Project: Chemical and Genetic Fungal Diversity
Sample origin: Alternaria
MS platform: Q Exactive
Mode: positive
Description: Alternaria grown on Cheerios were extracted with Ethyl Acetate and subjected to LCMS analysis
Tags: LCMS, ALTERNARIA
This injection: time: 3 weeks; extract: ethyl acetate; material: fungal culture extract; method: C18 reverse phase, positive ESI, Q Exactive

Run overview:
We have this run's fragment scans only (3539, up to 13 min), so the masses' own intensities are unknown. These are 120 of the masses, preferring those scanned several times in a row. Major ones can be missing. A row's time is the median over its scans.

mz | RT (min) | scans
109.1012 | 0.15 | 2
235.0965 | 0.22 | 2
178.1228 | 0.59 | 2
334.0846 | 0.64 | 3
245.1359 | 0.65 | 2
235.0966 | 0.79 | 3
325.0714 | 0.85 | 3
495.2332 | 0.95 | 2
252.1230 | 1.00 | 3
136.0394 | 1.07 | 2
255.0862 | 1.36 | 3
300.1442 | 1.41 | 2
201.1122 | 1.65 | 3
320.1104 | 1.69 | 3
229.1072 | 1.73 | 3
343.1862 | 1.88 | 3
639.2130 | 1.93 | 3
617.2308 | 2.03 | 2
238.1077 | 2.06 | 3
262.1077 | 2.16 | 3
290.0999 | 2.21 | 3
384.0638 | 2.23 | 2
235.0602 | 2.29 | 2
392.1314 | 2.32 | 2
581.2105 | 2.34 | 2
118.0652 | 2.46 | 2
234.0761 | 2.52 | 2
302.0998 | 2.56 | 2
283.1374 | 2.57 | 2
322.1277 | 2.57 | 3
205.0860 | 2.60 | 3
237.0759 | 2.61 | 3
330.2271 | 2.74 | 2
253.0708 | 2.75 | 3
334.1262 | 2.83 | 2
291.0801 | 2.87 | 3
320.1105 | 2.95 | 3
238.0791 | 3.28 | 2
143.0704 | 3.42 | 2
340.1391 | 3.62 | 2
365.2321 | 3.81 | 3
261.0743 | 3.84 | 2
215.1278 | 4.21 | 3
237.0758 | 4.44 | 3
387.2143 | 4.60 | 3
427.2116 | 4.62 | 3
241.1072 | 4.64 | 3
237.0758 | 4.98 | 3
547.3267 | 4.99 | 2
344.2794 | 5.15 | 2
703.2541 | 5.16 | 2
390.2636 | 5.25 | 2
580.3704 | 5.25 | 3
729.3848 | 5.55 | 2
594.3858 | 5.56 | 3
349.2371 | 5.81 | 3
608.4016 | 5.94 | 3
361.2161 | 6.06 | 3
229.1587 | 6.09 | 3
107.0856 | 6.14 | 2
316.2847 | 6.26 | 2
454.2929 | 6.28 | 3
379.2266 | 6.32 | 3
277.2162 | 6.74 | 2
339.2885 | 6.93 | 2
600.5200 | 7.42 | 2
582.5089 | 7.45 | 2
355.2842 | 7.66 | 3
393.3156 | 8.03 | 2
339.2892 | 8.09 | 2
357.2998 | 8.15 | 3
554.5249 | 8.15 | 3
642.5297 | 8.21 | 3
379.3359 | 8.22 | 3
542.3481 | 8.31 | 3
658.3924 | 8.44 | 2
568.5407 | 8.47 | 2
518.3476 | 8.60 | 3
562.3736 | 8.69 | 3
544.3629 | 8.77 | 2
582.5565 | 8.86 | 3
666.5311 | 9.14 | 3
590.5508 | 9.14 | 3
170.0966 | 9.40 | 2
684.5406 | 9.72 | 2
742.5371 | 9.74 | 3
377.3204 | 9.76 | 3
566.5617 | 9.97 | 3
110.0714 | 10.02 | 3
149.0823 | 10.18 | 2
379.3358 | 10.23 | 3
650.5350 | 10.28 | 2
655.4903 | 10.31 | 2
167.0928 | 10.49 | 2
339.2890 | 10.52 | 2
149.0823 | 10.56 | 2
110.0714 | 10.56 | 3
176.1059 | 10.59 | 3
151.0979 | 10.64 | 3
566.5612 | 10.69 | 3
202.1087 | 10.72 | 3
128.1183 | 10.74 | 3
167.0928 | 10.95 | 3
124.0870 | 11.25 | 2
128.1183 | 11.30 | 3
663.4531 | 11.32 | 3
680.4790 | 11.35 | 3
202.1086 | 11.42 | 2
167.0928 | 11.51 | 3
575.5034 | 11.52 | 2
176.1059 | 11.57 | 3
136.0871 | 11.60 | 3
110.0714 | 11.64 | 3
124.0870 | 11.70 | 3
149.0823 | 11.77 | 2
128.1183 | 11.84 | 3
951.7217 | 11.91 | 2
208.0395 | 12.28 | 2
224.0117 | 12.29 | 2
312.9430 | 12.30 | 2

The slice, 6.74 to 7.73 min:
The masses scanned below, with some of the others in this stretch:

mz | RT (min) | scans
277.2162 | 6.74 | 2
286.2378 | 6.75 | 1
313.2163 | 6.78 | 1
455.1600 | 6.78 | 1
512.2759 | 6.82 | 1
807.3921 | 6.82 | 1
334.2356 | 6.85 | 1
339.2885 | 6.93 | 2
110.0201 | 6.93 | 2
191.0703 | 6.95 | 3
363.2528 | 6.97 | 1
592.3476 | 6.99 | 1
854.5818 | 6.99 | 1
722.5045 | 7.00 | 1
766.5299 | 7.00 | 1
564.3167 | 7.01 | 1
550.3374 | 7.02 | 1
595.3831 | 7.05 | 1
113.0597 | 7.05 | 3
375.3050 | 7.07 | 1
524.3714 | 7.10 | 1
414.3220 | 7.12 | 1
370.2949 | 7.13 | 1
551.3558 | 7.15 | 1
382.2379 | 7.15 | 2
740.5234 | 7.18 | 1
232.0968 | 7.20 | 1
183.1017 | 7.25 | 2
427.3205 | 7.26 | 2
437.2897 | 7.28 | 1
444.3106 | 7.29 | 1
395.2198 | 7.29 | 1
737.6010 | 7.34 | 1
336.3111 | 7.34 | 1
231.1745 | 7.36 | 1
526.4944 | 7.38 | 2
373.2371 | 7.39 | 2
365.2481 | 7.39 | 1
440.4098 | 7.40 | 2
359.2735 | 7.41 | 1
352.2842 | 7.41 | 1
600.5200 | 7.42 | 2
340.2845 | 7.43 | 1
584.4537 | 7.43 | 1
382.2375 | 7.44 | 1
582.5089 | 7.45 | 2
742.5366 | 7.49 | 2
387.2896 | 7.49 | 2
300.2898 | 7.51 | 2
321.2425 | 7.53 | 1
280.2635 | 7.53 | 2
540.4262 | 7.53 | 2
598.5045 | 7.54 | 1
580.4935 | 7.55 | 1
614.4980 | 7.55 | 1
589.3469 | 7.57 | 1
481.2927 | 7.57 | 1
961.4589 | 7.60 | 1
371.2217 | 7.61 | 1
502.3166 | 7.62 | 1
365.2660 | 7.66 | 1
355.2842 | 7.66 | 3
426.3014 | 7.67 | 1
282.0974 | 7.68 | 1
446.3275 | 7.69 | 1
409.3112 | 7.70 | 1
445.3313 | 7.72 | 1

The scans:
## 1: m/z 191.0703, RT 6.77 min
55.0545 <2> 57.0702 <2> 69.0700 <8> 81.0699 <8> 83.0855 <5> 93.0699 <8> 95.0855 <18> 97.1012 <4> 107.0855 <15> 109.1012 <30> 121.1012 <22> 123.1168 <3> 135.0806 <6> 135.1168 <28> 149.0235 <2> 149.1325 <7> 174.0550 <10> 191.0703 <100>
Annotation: The ion is C11H11O3+. A better scan would help confirm this.

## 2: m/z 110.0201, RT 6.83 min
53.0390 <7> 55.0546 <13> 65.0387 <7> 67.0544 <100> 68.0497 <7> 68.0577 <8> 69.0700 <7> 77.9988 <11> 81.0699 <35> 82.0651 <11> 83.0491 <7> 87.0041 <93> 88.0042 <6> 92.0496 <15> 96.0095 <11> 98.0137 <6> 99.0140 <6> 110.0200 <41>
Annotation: Small ions: 65.0387 C5H5+. No confident formula. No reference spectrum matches.

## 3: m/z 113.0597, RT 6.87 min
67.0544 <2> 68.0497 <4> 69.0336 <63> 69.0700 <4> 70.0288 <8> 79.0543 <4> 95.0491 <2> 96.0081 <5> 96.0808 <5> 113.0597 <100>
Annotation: Tentatively (Hydroxyethyl)methacrylate, C=C(C)C(=O)OCCO (C6H10O3, [M+H-H2O]+).
Candidates for C6H10O3 [M+H-H2O]+, with the chance of each:
- 0.67 (Hydroxyethyl)methacrylate, C=C(C)C(=O)OCCO
- 0.33 not listed
Annotated peaks:
- m/z 113.0597 C6H9O2+ precursor
- m/z 69.0700 C5H9+
- m/z 69.0336 C4H5O+

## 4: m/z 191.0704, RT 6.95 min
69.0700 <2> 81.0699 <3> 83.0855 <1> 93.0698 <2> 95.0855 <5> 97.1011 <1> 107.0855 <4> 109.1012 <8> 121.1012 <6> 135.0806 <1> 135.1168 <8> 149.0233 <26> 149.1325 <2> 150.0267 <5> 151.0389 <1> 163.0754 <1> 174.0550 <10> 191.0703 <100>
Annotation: Best ion formula, uncertain: C11H11O3+. A better scan would help confirm this.

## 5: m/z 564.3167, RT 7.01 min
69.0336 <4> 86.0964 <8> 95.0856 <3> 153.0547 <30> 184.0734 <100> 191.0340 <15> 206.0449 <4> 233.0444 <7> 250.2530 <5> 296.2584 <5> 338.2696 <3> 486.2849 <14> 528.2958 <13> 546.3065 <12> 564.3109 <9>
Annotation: Precursor ion composition C30H46NO9+; no structure assigned.
Annotated peaks:
- m/z 564.3109 C30H46NO9+ precursor
- m/z 546.3065 C30H44NO8+
- m/z 528.2958 C30H42NO7+
- m/z 486.2849 C28H40NO6+
- m/z 296.2584 C18H34NO2+
- m/z 250.2530 C17H32N+
- m/z 233.0444 C12H9O5+
- m/z 206.0449 C10H8NO4+
- m/z 191.0340 C10H7O4+
- m/z 153.0547 C8H9O3+
- m/z 86.0964 C5H12N+
- m/z 69.0336 C4H5O+

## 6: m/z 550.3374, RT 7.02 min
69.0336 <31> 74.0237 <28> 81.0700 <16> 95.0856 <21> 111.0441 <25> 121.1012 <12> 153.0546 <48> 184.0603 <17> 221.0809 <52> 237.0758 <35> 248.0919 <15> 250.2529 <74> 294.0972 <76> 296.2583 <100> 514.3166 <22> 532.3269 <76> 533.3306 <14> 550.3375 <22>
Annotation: The ion is C30H48NO8+.
Annotated peaks:
- m/z 550.3375 C30H48NO8+ precursor
- m/z 532.3269 C30H46NO7+
- m/z 514.3166 C30H44NO6+
- m/z 296.2583 C18H34NO2+
- m/z 294.0972 C14H16NO6+
- m/z 250.2529 C17H32N+
- m/z 248.0919 C13H14NO4+
- m/z 237.0758 C12H13O5+
- m/z 221.0809 C12H13O4+
- m/z 184.0603 C8H10NO4+
- m/z 153.0546 C8H9O3+
- m/z 111.0441 C6H7O2+
- m/z 95.0856 C7H11+
- m/z 81.0700 C6H9+
- m/z 74.0237 C2H4NO2+
- m/z 69.0336 C4H5O+

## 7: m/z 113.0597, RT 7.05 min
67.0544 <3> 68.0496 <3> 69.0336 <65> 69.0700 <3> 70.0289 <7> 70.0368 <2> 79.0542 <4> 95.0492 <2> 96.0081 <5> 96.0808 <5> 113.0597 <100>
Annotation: Tentatively (Hydroxyethyl)methacrylate, C=C(C)C(=O)OCCO (C6H10O3, [M+H-H2O]+).
Candidates for C6H10O3 [M+H-H2O]+, with the chance of each:
- 0.67 (Hydroxyethyl)methacrylate, C=C(C)C(=O)OCCO
- 0.33 not listed
Annotated peaks:
- m/z 113.0597 C6H9O2+ precursor
- m/z 69.0700 C5H9+
- m/z 69.0336 C4H5O+
- m/z 67.0544 C5H7+

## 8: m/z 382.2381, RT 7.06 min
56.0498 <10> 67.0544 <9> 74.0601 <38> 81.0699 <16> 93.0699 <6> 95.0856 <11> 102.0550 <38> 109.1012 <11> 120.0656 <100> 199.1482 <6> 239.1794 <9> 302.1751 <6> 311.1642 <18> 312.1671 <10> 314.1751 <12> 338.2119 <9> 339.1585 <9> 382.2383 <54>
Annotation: Best ion formula, uncertain: C24H32NO3+.
Annotated peaks:
- m/z 382.2383 C24H32NO3+ precursor
- m/z 338.2119 C22H28NO2+
- m/z 314.1751 C19H24NO3+
- m/z 311.1642 C20H23O3+
- m/z 302.1751 C18H24NO3+
- m/z 239.1794 C18H23+
- m/z 199.1482 C15H19+
- m/z 120.0656 C4H10NO3+
- m/z 109.1012 C8H13+
- m/z 102.0550 C4H8NO2+
- m/z 95.0856 C7H11+
- m/z 93.0699 C7H9+
- m/z 81.0699 C6H9+
- m/z 74.0601 C3H8NO+
- m/z 67.0544 C5H7+
- m/z 56.0498 C3H6N+

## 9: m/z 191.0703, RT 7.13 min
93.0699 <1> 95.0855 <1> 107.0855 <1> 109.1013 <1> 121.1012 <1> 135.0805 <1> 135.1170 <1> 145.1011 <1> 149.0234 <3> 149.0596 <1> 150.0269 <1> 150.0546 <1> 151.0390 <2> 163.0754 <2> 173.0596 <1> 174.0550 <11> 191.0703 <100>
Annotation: Likely calcium adduct ion: CaC5H15N2O3+. A better scan would help confirm this.

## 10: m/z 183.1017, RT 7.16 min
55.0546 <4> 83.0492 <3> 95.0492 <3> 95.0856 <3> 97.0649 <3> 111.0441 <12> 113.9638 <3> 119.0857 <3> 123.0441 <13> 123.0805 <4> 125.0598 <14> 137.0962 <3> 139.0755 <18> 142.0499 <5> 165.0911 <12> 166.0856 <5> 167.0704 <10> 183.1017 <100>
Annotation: C10H15O3+; most likely C10H14O3 as [M+H]+. No structure assigned.
Annotated peaks:
- m/z 183.1017 C10H15O3+ precursor
- m/z 167.0704 C9H11O3+
- m/z 165.0911 C10H13O2+
- m/z 139.0755 C8H11O2+
- m/z 137.0962 C9H13O+
- m/z 125.0598 C7H9O2+
- m/z 123.0805 C8H11O+
- m/z 123.0441 C7H7O2+
- m/z 119.0857 C9H11+
- m/z 111.0441 C6H7O2+
- m/z 97.0649 C6H9O+
- m/z 95.0856 C7H11+
- m/z 95.0492 C6H7O+
- m/z 83.0492 C5H7O+
- m/z 55.0546 C4H7+

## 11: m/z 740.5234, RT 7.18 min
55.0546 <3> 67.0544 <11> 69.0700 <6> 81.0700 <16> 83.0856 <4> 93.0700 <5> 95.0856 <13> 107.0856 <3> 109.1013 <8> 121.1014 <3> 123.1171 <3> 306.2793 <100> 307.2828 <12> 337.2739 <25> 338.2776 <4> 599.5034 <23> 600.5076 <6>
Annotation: C41H75NO8P+; most likely C41H74NO8P as [M+H]+. No structure assigned. Likely class: Glycerophospholipids.
Annotated peaks:
- m/z 599.5034 C39H67O4+
- m/z 337.2739 C21H37O3+
- m/z 306.2793 C20H36NO+
- m/z 109.1013 C8H13+
- m/z 95.0856 C7H11+
- m/z 93.0700 C7H9+
- m/z 81.0700 C6H9+
- m/z 69.0700 C5H9+
- m/z 67.0544 C5H7+

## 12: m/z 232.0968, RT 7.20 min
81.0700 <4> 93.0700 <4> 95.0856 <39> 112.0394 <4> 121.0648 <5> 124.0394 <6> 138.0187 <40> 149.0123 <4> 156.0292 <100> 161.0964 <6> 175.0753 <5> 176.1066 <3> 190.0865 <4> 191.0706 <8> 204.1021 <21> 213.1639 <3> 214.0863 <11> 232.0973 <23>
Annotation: Best ion formula, uncertain: C13H14NO3+.
Candidates for C13H13NO3 [M+H]+, with the chance of each:
- 0.13 C=C1NC(=O)C(C(=O)C=CC=CC=CC)=C1O (in silico)
- 0.87 not listed
Annotated peaks:
- m/z 232.0973 C13H14NO3+ precursor
- m/z 214.0863 C13H12NO2+
- m/z 204.1021 C12H14NO2+
- m/z 191.0706 C11H11O3+
- m/z 190.0865 C11H12NO2+
- m/z 175.0753 C11H11O2+
- m/z 161.0964 C11H13O+
- m/z 138.0187 C6H4NO3+
- m/z 124.0394 C6H6NO2+
- m/z 121.0648 C8H9O+
- m/z 112.0394 C5H6NO2+
- m/z 95.0856 C7H11+

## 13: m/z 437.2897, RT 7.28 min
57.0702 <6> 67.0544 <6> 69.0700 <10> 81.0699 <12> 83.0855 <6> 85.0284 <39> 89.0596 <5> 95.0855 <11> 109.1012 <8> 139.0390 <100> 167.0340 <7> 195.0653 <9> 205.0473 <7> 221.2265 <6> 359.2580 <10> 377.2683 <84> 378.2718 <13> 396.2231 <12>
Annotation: C25H41O6+; most likely C25H40O6 as [M+H]+. No structure assigned.
Annotated peaks:
- m/z 377.2683 C23H37O4+
- m/z 359.2580 C23H35O3+
- m/z 221.2265 C16H29+
- m/z 195.0653 C10H11O4+
- m/z 167.0340 C8H7O4+
- m/z 139.0390 C7H7O3+
- m/z 109.1012 C8H13+
- m/z 95.0855 C7H11+
- m/z 85.0284 C4H5O2+
- m/z 83.0855 C6H11+
- m/z 81.0699 C6H9+
- m/z 69.0700 C5H9+
- m/z 67.0544 C5H7+
- m/z 57.0702 C4H9+

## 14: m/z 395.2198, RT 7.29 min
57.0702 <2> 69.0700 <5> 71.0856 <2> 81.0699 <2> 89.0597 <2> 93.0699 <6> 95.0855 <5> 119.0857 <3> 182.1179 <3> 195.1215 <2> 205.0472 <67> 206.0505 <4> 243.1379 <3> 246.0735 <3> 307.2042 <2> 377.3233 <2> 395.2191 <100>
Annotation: C23H32NaO4+; most likely C23H32O4 as [M+Na]+. No structure assigned.
Annotated peaks:
- m/z 395.2191 C23H32NaO4+ precursor
- m/z 243.1379 C16H19O2+
- m/z 205.0472 C9H10NaO4+
- m/z 119.0857 C9H11+
- m/z 95.0855 C7H11+
- m/z 93.0699 C7H9+
- m/z 69.0700 C5H9+

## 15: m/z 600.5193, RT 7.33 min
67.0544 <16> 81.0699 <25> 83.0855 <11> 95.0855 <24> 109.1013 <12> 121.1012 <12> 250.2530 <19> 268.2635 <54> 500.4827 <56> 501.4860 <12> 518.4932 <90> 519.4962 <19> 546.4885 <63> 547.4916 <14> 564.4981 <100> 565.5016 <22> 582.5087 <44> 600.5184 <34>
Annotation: C35H70NO6+; most likely C35H69NO6 as [M+H]+. No structure assigned.
Annotated peaks:
- m/z 600.5184 C35H70NO6+ precursor
- m/z 582.5087 C35H68NO5+
- m/z 564.4981 C35H66NO4+
- m/z 546.4885 C35H64NO3+
- m/z 518.4932 C34H64NO2+
- m/z 500.4827 C34H62NO+
- m/z 268.2635 C17H34NO+
- m/z 250.2530 C17H32N+
- m/z 109.1013 C8H13+
- m/z 95.0855 C7H11+
- m/z 83.0855 C6H11+
- m/z 81.0699 C6H9+
- m/z 67.0544 C5H7+

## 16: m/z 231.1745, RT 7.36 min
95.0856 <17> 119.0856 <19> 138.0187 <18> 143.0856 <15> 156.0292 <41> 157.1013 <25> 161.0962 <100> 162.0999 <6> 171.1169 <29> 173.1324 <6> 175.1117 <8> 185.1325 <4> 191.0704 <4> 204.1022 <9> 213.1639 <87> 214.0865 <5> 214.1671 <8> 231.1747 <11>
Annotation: The ion is C16H23O+.
Annotated peaks:
- m/z 231.1747 C16H23O+ precursor
- m/z 213.1639 C16H21+
- m/z 185.1325 C14H17+
- m/z 175.1117 C12H15O+
- m/z 173.1324 C13H17+
- m/z 171.1169 C13H15+
- m/z 161.0962 C11H13O+
- m/z 157.1013 C12H13+
- m/z 143.0856 C11H11+
- m/z 119.0856 C9H11+
- m/z 95.0856 C7H11+

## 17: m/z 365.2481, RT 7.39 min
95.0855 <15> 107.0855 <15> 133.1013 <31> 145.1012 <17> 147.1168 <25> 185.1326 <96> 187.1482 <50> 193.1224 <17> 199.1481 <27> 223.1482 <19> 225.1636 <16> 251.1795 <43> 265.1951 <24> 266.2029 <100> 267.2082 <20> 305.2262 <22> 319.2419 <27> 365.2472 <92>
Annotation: The ion is C25H33O2+.
Annotated peaks:
- m/z 365.2472 C25H33O2+ precursor
- m/z 319.2419 C24H31+
- m/z 305.2262 C23H29+
- m/z 266.2029 C20H26+•
- m/z 265.1951 C20H25+
- m/z 251.1795 C19H23+
- m/z 225.1636 C17H21+
- m/z 223.1482 C17H19+
- m/z 199.1481 C15H19+
- m/z 193.1224 C12H17O2+
- m/z 187.1482 C14H19+
- m/z 185.1326 C14H17+
- m/z 147.1168 C11H15+
- m/z 145.1012 C11H13+
- m/z 133.1013 C10H13+
- m/z 107.0855 C8H11+
- m/z 95.0855 C7H11+

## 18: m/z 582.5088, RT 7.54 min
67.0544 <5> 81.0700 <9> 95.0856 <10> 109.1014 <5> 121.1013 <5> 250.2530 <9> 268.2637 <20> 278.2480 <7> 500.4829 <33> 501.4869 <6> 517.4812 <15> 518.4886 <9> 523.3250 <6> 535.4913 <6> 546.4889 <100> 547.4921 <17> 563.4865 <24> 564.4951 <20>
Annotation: This mass peaks at the same time as that of scan 15, and together they fit one molecule, C35H69NO6, as [M+H]+ there and [M+H-H2O]+ here. So this ion is probably C35H68NO5+.
Annotated peaks:
- m/z 546.4889 C35H64NO3+
- m/z 517.4812 C31H65O5+
- m/z 500.4829 C34H62NO+
- m/z 278.2480 C18H32NO+
- m/z 268.2637 C17H34NO+
- m/z 250.2530 C17H32N+
- m/z 109.1014 C8H13+
- m/z 95.0856 C7H11+
- m/z 81.0700 C6H9+
- m/z 67.0544 C5H7+

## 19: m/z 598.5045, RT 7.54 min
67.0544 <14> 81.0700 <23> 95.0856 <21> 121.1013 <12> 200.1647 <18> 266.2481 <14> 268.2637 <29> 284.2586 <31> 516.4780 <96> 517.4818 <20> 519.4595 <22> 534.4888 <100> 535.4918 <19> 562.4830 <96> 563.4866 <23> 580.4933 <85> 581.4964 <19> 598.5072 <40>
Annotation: The ion is C35H68NO6+.
Annotated peaks:
- m/z 598.5072 C35H68NO6+ precursor
- m/z 580.4933 C35H66NO5+
- m/z 562.4830 C35H64NO4+
- m/z 534.4888 C34H64NO3+
- m/z 516.4780 C34H62NO2+
- m/z 284.2586 C17H34NO2+
- m/z 268.2637 C17H34NO+
- m/z 266.2481 C17H32NO+
- m/z 200.1647 C11H22NO2+
- m/z 95.0856 C7H11+
- m/z 81.0700 C6H9+
- m/z 67.0544 C5H7+

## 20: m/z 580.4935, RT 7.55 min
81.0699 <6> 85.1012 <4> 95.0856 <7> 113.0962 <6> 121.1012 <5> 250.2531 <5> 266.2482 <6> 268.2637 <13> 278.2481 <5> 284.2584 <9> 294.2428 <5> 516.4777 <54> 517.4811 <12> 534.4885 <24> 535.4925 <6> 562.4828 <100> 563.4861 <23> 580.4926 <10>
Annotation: The ion is C35H66NO5+.
Annotated peaks:
- m/z 580.4926 C35H66NO5+ precursor
- m/z 562.4828 C35H64NO4+
- m/z 534.4885 C34H64NO3+
- m/z 516.4777 C34H62NO2+
- m/z 294.2428 C18H32NO2+
- m/z 284.2584 C17H34NO2+
- m/z 278.2481 C18H32NO+
- m/z 268.2637 C17H34NO+
- m/z 266.2482 C17H32NO+
- m/z 250.2531 C17H32N+
- m/z 113.0962 C7H13O+
- m/z 95.0856 C7H11+
- m/z 85.1012 C6H13+
- m/z 81.0699 C6H9+

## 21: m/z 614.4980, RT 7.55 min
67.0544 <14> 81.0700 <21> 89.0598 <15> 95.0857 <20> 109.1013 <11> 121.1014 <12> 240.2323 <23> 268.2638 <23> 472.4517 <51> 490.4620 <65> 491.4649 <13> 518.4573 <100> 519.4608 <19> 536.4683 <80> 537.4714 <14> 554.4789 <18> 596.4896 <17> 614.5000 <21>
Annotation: Best formula C35H67NO7 as [M+H]+; not identified further.
Annotated peaks:
- m/z 614.5000 C35H68NO7+ precursor
- m/z 596.4896 C35H66NO6+
- m/z 554.4789 C33H64NO5+
- m/z 536.4683 C33H62NO4+
- m/z 518.4573 C33H60NO3+
- m/z 490.4620 C32H60NO2+
- m/z 472.4517 C32H58NO+
- m/z 268.2638 C17H34NO+
- m/z 240.2323 C15H30NO+
- m/z 109.1013 C8H13+
- m/z 95.0857 C7H11+
- m/z 81.0700 C6H9+
- m/z 67.0544 C5H7+

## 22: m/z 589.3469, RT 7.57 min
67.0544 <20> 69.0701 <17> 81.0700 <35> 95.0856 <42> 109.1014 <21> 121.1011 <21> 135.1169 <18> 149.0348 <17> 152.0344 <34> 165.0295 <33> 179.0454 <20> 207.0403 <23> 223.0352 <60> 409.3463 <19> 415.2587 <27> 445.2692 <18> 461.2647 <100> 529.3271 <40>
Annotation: C32H49N2O8+; most likely C32H48N2O8 as [M+H]+. No structure assigned.
Annotated peaks:
- m/z 529.3271 C30H45N2O6+
- m/z 461.2647 C25H37N2O6+
- m/z 445.2692 C25H37N2O5+
- m/z 415.2587 C24H35N2O4+
- m/z 409.3463 C29H45O+
- m/z 223.0352 C9H7N2O5+
- m/z 207.0403 C9H7N2O4+
- m/z 179.0454 C8H7N2O3+
- m/z 165.0295 C7H5N2O3+
- m/z 152.0344 C7H6NO3+
- m/z 149.0348 C7H5N2O2+
- m/z 135.1169 C10H15+
- m/z 109.1014 C8H13+
- m/z 95.0856 C7H11+
- m/z 81.0700 C6H9+
- m/z 69.0701 C5H9+
- m/z 67.0544 C5H7+

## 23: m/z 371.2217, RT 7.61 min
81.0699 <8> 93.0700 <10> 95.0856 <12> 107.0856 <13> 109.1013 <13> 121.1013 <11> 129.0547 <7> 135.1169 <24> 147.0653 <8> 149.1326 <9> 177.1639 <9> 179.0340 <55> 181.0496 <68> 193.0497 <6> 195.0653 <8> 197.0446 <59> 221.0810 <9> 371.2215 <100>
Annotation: The ion is C23H31O4+. Another ion of the same compound would help confirm this.
Annotated peaks:
- m/z 371.2215 C23H31O4+ precursor
- m/z 221.0810 C12H13O4+
- m/z 195.0653 C10H11O4+
- m/z 193.0497 C10H9O4+
- m/z 181.0496 C9H9O4+
- m/z 179.0340 C9H7O4+
- m/z 177.1639 C13H21+
- m/z 149.1326 C11H17+
- m/z 147.0653 C6H11O4+
- m/z 135.1169 C10H15+
- m/z 129.0547 C6H9O3+
- m/z 109.1013 C8H13+
- m/z 107.0856 C8H11+
- m/z 95.0856 C7H11+
- m/z 93.0700 C7H9+
- m/z 81.0699 C6H9+

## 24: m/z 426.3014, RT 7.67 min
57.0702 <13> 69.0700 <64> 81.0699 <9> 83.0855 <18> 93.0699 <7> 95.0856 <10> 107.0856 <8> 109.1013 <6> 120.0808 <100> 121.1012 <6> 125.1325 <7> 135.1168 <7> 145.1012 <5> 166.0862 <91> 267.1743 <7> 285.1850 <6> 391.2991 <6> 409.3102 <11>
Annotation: C27H40NO3+; most likely C27H39NO3 as [M+H]+. No structure assigned. Likely class: Carboxylic acids and derivatives.
Annotated peaks:
- m/z 285.1850 C19H25O2+
- m/z 267.1743 C19H23O+
- m/z 166.0862 C9H12NO2+
- m/z 145.1012 C11H13+
- m/z 135.1168 C10H15+
- m/z 125.1325 C9H17+
- m/z 120.0808 C8H10N+
- m/z 109.1013 C8H13+
- m/z 107.0856 C8H11+
- m/z 95.0856 C7H11+
- m/z 93.0699 C7H9+
- m/z 83.0855 C6H11+
- m/z 81.0699 C6H9+
- m/z 69.0700 C5H9+
- m/z 57.0702 C4H9+

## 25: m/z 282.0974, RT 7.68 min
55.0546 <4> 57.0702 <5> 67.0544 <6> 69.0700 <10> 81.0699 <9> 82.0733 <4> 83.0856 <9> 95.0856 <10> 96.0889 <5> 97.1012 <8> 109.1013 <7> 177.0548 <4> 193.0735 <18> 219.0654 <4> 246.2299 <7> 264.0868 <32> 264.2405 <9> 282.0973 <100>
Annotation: Best ion formula, uncertain: C13H16NO6+.
Annotated peaks:
- m/z 282.0973 C13H16NO6+ precursor
- m/z 264.0868 C13H14NO5+
- m/z 219.0654 C12H11O4+
- m/z 193.0735 C10H11NO3+•
- m/z 177.0548 C10H9O3+
- m/z 109.1013 C8H13+
- m/z 97.1012 C7H13+
- m/z 95.0856 C7H11+
- m/z 83.0856 C6H11+
- m/z 81.0699 C6H9+
- m/z 69.0700 C5H9+
- m/z 67.0544 C5H7+
- m/z 57.0702 C4H9+
- m/z 55.0546 C4H7+

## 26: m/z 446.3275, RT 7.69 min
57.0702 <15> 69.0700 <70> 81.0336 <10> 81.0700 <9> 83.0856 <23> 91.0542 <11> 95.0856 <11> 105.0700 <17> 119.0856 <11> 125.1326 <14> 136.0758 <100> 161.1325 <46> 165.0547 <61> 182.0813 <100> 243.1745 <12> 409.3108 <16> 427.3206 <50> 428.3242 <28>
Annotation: The ion is C27H44NO4+. Likely class: Carboxylic acids and derivatives.
Annotated peaks:
- m/z 243.1745 C17H23O+
- m/z 182.0813 C9H12NO3+
- m/z 165.0547 C9H9O3+
- m/z 161.1325 C12H17+
- m/z 136.0758 C8H10NO+
- m/z 125.1326 C9H17+
- m/z 119.0856 C9H11+
- m/z 105.0700 C8H9+
- m/z 95.0856 C7H11+
- m/z 91.0542 C7H7+
- m/z 83.0856 C6H11+
- m/z 81.0700 C6H9+
- m/z 81.0336 C5H5O+
- m/z 69.0700 C5H9+
- m/z 57.0702 C4H9+

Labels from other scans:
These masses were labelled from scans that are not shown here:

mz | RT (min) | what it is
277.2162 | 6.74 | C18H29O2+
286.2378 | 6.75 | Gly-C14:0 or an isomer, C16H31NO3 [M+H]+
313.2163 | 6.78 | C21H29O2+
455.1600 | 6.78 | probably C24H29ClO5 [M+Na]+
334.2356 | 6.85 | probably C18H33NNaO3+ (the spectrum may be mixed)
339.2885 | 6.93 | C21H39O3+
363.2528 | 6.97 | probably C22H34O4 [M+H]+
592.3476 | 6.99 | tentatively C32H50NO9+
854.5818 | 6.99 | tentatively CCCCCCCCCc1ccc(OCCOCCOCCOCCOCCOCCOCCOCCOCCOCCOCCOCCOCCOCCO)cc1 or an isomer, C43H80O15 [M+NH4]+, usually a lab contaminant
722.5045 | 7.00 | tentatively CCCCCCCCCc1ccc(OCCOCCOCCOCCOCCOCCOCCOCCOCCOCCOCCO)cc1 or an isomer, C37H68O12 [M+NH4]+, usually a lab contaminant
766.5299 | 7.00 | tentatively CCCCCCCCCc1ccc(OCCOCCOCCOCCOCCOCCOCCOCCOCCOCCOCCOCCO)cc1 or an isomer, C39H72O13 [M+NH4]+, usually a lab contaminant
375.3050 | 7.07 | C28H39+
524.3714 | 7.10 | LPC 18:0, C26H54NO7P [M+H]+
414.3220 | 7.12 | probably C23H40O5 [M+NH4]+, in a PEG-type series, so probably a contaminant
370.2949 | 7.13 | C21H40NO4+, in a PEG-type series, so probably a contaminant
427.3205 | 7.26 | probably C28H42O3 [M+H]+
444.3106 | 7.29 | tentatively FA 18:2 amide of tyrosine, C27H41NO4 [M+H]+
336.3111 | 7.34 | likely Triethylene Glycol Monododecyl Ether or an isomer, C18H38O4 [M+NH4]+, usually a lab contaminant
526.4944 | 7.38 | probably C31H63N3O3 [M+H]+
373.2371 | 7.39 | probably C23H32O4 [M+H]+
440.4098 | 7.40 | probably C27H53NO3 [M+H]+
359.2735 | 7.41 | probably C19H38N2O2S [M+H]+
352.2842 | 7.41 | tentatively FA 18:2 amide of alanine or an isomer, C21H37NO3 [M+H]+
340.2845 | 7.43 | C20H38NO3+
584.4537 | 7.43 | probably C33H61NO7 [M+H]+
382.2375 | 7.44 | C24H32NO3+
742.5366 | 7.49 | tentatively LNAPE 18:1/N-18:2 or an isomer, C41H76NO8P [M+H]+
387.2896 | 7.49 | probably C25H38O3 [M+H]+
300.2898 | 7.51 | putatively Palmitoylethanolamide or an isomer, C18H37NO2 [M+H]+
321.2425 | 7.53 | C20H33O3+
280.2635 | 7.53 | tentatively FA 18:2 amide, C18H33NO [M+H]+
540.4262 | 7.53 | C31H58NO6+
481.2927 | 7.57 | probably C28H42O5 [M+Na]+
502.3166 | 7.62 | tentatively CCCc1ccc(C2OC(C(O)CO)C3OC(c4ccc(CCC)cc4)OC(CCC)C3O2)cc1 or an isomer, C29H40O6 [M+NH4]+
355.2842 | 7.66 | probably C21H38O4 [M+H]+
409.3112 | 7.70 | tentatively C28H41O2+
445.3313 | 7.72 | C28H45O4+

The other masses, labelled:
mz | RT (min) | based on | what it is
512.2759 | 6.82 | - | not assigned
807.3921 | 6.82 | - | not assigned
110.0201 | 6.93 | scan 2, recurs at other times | not assigned (perhaps background, or a peak's tail)
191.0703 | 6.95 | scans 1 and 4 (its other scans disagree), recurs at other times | probably C11H11O3+ (perhaps background, or a peak's tail)
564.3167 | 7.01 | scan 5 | C30H46NO9+
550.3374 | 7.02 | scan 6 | C30H48NO8+
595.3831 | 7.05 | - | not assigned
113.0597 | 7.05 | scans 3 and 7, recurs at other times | tentatively (Hydroxyethyl)methacrylate, C6H10O3 [M+H-H2O]+, usually a lab contaminant (perhaps background, or a peak's tail)
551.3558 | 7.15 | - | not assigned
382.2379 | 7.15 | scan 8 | tentatively C24H32NO3+
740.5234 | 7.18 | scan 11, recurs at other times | probably C41H74NO8P [M+H]+ (perhaps background, or a peak's tail)
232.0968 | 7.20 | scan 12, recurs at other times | tentatively C13H14NO3+ (perhaps background, or a peak's tail)
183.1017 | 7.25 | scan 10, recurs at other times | probably C10H14O3 [M+H]+ (perhaps background, or a peak's tail)
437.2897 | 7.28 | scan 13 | probably C25H40O6 [M+H]+
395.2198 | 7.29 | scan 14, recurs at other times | probably C23H32O4 [M+Na]+ (perhaps background, or a peak's tail)
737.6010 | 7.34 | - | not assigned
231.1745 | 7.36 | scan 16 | C16H23O+
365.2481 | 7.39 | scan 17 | C25H33O2+
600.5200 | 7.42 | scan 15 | probably C35H69NO6 [M+H]+
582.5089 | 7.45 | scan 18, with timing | probably [M+H-H2O]+ of the molecule that gives 600.5200 (C35H69NO6)
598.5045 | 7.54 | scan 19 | C35H68NO6+
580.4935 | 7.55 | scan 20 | C35H66NO5+
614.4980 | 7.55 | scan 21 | probably C35H67NO7 [M+H]+
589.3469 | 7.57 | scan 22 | probably C32H48N2O8 [M+H]+
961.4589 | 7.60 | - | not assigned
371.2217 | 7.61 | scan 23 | probably C23H31O4+
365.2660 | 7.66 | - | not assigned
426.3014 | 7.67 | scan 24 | probably C27H39NO3 [M+H]+
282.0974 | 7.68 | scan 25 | tentatively C13H16NO6+
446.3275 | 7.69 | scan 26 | C27H44NO4+

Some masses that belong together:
- At 7.42 min, 2 masses probably come from one molecule, C35H69NO6: 600.5200 [M+H]+ and 582.5089 [M+H-H2O]+.